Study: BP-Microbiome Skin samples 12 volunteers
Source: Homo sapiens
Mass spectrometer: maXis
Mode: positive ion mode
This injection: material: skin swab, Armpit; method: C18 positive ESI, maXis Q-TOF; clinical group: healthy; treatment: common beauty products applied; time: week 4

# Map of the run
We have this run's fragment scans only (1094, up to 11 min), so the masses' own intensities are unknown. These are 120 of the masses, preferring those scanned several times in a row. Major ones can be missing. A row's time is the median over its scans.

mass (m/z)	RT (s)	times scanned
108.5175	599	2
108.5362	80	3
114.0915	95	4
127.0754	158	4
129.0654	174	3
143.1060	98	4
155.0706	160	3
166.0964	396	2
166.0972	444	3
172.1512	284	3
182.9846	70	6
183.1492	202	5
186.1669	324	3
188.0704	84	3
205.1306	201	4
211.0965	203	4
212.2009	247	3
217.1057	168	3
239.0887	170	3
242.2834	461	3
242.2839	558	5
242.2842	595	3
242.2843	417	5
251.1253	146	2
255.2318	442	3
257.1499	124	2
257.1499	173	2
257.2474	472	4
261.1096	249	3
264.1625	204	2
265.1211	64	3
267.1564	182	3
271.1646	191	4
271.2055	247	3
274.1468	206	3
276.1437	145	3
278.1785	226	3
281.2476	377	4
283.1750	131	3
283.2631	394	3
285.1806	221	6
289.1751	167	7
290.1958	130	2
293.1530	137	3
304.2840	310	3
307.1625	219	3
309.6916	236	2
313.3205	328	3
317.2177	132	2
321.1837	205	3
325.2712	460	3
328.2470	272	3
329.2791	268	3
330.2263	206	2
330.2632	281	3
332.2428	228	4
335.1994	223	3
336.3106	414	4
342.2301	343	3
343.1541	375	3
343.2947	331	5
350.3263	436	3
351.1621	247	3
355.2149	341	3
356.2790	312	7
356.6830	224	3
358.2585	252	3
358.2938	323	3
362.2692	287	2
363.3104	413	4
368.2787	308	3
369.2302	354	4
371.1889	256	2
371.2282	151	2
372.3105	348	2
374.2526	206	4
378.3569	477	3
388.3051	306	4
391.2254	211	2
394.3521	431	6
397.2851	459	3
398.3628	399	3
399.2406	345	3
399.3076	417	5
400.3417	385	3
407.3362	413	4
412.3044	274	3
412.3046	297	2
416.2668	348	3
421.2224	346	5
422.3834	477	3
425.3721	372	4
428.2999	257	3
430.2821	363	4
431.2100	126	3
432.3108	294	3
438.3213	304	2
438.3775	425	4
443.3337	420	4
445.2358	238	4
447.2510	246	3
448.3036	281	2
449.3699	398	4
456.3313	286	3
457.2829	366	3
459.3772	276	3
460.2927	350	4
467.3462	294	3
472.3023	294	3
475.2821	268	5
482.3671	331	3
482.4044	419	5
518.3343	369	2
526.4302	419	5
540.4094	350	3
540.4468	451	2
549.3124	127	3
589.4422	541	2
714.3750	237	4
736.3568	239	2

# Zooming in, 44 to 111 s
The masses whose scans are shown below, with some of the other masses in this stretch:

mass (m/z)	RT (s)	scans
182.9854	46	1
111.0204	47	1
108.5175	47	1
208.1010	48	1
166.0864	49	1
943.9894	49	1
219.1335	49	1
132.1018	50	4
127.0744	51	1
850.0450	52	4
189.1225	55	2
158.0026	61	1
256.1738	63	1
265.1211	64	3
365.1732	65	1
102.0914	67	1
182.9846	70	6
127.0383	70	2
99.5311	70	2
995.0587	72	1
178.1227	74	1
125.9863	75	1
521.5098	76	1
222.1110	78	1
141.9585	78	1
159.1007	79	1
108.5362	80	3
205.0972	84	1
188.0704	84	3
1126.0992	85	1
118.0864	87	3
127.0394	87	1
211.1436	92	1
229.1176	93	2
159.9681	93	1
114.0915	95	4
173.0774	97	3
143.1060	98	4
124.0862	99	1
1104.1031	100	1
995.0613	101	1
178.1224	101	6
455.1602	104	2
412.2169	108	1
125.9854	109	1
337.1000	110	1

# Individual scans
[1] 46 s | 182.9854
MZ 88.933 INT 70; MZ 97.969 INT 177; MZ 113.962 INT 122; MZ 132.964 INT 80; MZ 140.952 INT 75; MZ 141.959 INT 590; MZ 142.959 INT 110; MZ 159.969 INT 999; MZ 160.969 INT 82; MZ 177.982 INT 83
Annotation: Likely inorganic or metal-containing ion. Estimated probability 0.80.

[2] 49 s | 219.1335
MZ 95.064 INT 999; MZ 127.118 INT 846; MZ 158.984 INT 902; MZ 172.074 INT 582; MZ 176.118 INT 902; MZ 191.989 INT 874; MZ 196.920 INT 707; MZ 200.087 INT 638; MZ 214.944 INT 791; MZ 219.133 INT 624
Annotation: Composition C9H19N2O4+; not identified further. This scan alone may not settle the call. Much of the strong signal is not assigned to this ion.

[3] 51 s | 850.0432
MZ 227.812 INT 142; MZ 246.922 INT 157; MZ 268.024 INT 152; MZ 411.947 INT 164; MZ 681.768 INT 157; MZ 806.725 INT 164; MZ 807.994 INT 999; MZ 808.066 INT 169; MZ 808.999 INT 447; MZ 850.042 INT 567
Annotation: Losses from the precursor: C3H6 to 807.994.

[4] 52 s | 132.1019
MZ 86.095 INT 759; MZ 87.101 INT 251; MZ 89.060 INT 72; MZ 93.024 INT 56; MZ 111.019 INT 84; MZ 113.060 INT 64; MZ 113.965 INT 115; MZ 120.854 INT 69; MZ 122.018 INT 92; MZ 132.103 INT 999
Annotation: [M+H]+ of C6H13NO2; a weak lead is Leucine, CC(C)CC(N)C(=O)O or something close to it. This scan alone may not settle the call. Estimated probability 0.67.
Peaks: 86.095 C5H12N+ loss of CH2O2; 89.060 C4H9O2+ loss of C2H5N; 132.103 C6H14NO2+ precursor

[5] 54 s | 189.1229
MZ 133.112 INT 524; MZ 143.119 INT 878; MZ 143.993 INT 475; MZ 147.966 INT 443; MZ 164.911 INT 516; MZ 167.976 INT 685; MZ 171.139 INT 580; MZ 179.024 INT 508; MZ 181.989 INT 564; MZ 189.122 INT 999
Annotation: Likely formula C8H16N2O3 ([M+H]+, ion C8H17N2O3+). Much of the strong signal is not assigned to this ion.

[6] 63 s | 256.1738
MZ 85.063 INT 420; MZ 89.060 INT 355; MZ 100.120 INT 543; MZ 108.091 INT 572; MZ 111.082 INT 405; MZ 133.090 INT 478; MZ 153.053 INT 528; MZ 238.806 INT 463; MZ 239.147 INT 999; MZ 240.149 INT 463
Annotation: Tentative composition C10H26NO6+. This scan alone may not settle the call. Much of the strong signal is not assigned to this ion.

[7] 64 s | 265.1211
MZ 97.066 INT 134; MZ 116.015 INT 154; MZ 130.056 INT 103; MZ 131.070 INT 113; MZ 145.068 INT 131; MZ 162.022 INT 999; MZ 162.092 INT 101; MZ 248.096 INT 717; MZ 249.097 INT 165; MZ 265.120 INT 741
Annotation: Tentative composition C10H21N2O4S+. This scan alone may not settle the call. Estimated probability 0.78.
Peaks: 116.015 C4H6NOS+; 131.070 C6H11O3+; 145.068 C7H13OS+; 162.022 C5H8NO3S+; 162.092 C10H12NO+; 248.096 C10H18NO4S+ loss of NH3; 265.120 C10H21N2O4S+ precursor

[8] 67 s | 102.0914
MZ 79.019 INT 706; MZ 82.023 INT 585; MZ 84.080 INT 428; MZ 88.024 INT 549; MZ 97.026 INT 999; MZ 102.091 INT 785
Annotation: Tentative composition C5H12NO+. Much of the strong signal is not assigned to this ion.

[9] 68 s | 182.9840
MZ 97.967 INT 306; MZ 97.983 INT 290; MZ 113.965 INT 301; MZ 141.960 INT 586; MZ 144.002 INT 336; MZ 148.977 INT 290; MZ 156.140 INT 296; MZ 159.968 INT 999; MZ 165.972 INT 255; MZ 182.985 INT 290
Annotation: Likely inorganic or metal-containing ion. This scan alone may not settle the call. Estimated probability 0.78.

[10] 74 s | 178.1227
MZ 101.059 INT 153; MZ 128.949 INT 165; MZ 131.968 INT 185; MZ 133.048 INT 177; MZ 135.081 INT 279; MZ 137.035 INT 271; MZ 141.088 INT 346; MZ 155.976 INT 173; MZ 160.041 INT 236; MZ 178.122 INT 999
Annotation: Tentative composition C11H16NO+. This scan alone may not settle the call.

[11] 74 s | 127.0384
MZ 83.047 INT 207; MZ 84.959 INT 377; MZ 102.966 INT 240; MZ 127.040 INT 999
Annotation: Likely inorganic or metal-containing ion. This scan alone may not settle the call. Estimated probability 0.76.

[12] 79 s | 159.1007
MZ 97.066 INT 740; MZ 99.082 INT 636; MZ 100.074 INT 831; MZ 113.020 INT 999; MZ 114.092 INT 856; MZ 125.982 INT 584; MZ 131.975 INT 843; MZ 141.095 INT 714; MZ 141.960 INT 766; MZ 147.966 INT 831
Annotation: Tentative composition C8H15O3+. Another ion of the same compound would help confirm this. Much of the strong signal is not assigned to this ion.

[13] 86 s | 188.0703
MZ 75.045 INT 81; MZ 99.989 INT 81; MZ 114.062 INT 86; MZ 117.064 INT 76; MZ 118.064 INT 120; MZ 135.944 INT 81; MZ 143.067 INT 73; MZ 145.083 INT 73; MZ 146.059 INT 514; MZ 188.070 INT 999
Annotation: Composition C11H10NO2+; not identified further.

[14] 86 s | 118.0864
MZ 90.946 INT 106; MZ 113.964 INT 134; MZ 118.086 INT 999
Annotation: Tentative composition C5H12NO2+. This scan alone may not settle the call.

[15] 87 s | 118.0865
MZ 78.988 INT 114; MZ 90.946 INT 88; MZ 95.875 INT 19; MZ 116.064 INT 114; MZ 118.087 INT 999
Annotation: Tentative composition C5H12NO2+.

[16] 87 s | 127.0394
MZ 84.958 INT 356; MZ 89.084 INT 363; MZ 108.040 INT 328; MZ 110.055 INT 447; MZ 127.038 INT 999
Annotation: Tentative composition C6H7O3+. This scan alone may not settle the call.

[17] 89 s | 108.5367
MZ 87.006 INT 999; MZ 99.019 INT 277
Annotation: Likely inorganic or metal-containing ion. This scan alone may not settle the call. Estimated probability 0.74.

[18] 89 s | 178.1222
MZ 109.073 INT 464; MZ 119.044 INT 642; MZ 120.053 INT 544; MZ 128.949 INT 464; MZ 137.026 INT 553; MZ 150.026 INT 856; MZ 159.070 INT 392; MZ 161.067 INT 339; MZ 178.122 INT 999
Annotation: Tentative composition C11H16NO+. This scan alone may not settle the call. Much of the strong signal is not assigned to this ion.

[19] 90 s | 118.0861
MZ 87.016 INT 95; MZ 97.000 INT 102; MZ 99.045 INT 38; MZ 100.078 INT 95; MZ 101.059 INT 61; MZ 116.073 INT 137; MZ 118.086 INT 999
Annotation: Tentative composition C5H12NO2+.

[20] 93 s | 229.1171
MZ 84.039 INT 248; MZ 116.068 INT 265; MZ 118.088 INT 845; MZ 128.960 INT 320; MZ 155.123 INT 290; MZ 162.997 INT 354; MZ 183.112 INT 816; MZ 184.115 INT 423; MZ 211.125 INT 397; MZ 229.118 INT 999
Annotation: Composition C10H17N2O4+; not identified further. This scan alone may not settle the call. Much of the strong signal is not assigned to this ion.

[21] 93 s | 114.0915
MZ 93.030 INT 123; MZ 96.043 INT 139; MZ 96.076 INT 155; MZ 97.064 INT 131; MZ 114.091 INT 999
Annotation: Composition C6H12NO+; not identified further.

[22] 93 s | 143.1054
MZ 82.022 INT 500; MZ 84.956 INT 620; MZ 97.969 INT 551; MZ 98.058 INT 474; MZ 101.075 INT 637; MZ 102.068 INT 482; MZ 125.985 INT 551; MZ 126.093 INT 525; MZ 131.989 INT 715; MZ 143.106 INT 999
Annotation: Composition C8H15O2+; not identified further. This scan alone may not settle the call. Much of the strong signal is not assigned to this ion.

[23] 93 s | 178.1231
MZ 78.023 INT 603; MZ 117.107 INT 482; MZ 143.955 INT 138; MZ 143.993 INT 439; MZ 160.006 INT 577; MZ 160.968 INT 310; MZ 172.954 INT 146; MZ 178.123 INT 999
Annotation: Tentative composition C11H16NO+. This scan alone may not settle the call. Much of the strong signal is not assigned to this ion.

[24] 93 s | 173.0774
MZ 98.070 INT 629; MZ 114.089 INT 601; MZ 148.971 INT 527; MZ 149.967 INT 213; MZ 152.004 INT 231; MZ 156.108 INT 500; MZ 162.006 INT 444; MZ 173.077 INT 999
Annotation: Tentative composition C6H14NaO4+. Another ion of the same compound would help confirm this.

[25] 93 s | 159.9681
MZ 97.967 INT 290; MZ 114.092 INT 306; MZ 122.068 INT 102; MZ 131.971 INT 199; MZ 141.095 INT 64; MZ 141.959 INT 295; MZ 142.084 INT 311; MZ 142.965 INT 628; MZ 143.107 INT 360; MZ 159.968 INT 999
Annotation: Likely inorganic or metal-containing ion. This scan alone may not settle the call. Estimated probability 0.74.

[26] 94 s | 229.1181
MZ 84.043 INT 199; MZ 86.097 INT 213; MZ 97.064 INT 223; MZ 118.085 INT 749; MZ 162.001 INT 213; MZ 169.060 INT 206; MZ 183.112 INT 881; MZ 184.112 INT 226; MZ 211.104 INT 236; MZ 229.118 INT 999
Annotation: Likely formula C10H16N2O4 ([M+H]+, ion C10H17N2O4+).

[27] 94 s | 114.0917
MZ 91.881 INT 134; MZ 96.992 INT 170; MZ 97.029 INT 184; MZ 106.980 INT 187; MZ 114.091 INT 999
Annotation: Tentative composition C6H12NO+.

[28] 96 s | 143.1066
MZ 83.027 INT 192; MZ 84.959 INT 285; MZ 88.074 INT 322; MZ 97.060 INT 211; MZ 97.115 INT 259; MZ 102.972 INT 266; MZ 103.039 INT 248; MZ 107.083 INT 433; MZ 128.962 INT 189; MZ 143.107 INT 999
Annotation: Tentative composition C8H15O2+. Much of the strong signal is not assigned to this ion.

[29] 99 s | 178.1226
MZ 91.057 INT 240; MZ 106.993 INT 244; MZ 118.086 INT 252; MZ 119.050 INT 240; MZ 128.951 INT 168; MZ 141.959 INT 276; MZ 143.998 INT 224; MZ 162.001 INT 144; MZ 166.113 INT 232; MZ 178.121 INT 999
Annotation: Tentative composition C11H16NO+. This scan alone may not settle the call. Much of the strong signal is not assigned to this ion.

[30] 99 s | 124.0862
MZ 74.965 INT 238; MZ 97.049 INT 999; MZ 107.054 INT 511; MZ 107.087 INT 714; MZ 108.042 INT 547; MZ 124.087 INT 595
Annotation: Tentative composition C6H10N3+. This scan alone may not settle the call. Much of the strong signal is not assigned to this ion.

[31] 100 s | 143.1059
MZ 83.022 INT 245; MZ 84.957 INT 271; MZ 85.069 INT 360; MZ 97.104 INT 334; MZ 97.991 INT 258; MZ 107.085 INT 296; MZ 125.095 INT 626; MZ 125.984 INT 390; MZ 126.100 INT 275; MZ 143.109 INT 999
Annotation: Losses from the precursor: H2O to 125.095, 2 H2O to 107.085.

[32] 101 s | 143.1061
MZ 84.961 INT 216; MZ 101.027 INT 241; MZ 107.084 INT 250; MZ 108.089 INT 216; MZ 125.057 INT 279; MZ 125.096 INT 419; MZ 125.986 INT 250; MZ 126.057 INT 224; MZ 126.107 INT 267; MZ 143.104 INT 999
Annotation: Losses from the precursor: H2O to 125.096, 2 H2O to 107.084.

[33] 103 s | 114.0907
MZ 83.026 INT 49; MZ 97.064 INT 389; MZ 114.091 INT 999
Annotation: Composition C6H12NO+; not identified further. This scan alone may not settle the call. Estimated probability 0.94.
Peaks: 97.064 C6H9O+ loss of NH3; 114.091 C6H12NO+ precursor

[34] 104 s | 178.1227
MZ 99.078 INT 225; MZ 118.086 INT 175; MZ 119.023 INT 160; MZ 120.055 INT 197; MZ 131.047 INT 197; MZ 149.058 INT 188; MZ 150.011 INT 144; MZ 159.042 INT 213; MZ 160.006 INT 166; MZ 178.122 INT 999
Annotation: Tentative composition C11H16NO+. This scan alone may not settle the call. Much of the strong signal is not assigned to this ion.

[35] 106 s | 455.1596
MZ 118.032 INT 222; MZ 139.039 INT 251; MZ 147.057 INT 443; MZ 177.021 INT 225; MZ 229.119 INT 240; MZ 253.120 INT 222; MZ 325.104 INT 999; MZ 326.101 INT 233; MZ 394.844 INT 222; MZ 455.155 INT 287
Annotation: Tentative formulas, best first: C27H23N2O5+, score 0.34; C19H27N4O7S+, score 0.19.

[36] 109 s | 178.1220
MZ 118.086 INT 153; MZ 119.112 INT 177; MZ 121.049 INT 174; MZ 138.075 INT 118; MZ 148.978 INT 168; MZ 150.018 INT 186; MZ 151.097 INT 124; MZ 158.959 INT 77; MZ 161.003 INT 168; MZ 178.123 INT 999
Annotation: Tentative composition C11H16NO+. This scan alone may not settle the call.

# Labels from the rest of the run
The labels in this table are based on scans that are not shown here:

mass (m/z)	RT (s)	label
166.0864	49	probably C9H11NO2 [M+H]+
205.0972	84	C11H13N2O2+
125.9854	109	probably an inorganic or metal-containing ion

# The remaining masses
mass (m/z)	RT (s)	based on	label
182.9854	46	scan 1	probably an inorganic or metal-containing ion
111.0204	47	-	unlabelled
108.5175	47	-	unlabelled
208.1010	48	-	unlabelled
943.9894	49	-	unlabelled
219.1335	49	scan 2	probably C9H19N2O4+ (the spectrum may be mixed)
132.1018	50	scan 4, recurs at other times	tentatively Leucine or an isomer, C6H13NO2 [M+H]+ (perhaps background, or a peak's tail)
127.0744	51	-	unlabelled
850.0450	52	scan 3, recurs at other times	unlabelled (perhaps background, or a peak's tail)
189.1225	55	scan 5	probably C8H16N2O3 [M+H]+ (the spectrum may be mixed)
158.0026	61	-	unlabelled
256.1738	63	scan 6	tentatively C10H26NO6+ (the spectrum may be mixed)
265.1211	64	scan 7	tentatively C10H21N2O4S+
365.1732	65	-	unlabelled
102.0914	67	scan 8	tentatively C5H12NO+ (the spectrum may be mixed)
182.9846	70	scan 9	probably an inorganic or metal-containing ion
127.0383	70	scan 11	probably an inorganic or metal-containing ion
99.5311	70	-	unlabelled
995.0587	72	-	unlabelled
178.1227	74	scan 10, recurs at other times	tentatively C11H16NO+ (perhaps background, or a peak's tail)
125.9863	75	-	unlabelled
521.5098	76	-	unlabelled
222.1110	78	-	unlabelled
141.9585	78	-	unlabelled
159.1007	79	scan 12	tentatively C8H15O3+ (the spectrum may be mixed)
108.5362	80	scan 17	probably an inorganic or metal-containing ion
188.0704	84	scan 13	probably C11H10NO2+
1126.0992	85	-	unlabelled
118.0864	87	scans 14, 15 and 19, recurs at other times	tentatively C5H12NO2+ (perhaps background, or a peak's tail)
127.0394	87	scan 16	tentatively C6H7O3+
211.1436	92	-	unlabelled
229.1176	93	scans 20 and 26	probably C10H16N2O4 [M+H]+
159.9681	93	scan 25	probably an inorganic or metal-containing ion
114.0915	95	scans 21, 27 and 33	probably C6H12NO+
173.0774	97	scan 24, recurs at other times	tentatively C6H14NaO4+ (perhaps background, or a peak's tail)
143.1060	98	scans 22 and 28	probably C8H15O2+ (the spectrum may be mixed)
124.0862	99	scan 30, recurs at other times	tentatively C6H10N3+ (the spectrum may be mixed) (perhaps background, or a peak's tail)
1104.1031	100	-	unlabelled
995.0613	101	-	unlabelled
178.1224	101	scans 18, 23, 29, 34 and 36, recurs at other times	tentatively C11H16NO+ (the spectrum may be mixed) (perhaps background, or a peak's tail)
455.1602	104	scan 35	unlabelled
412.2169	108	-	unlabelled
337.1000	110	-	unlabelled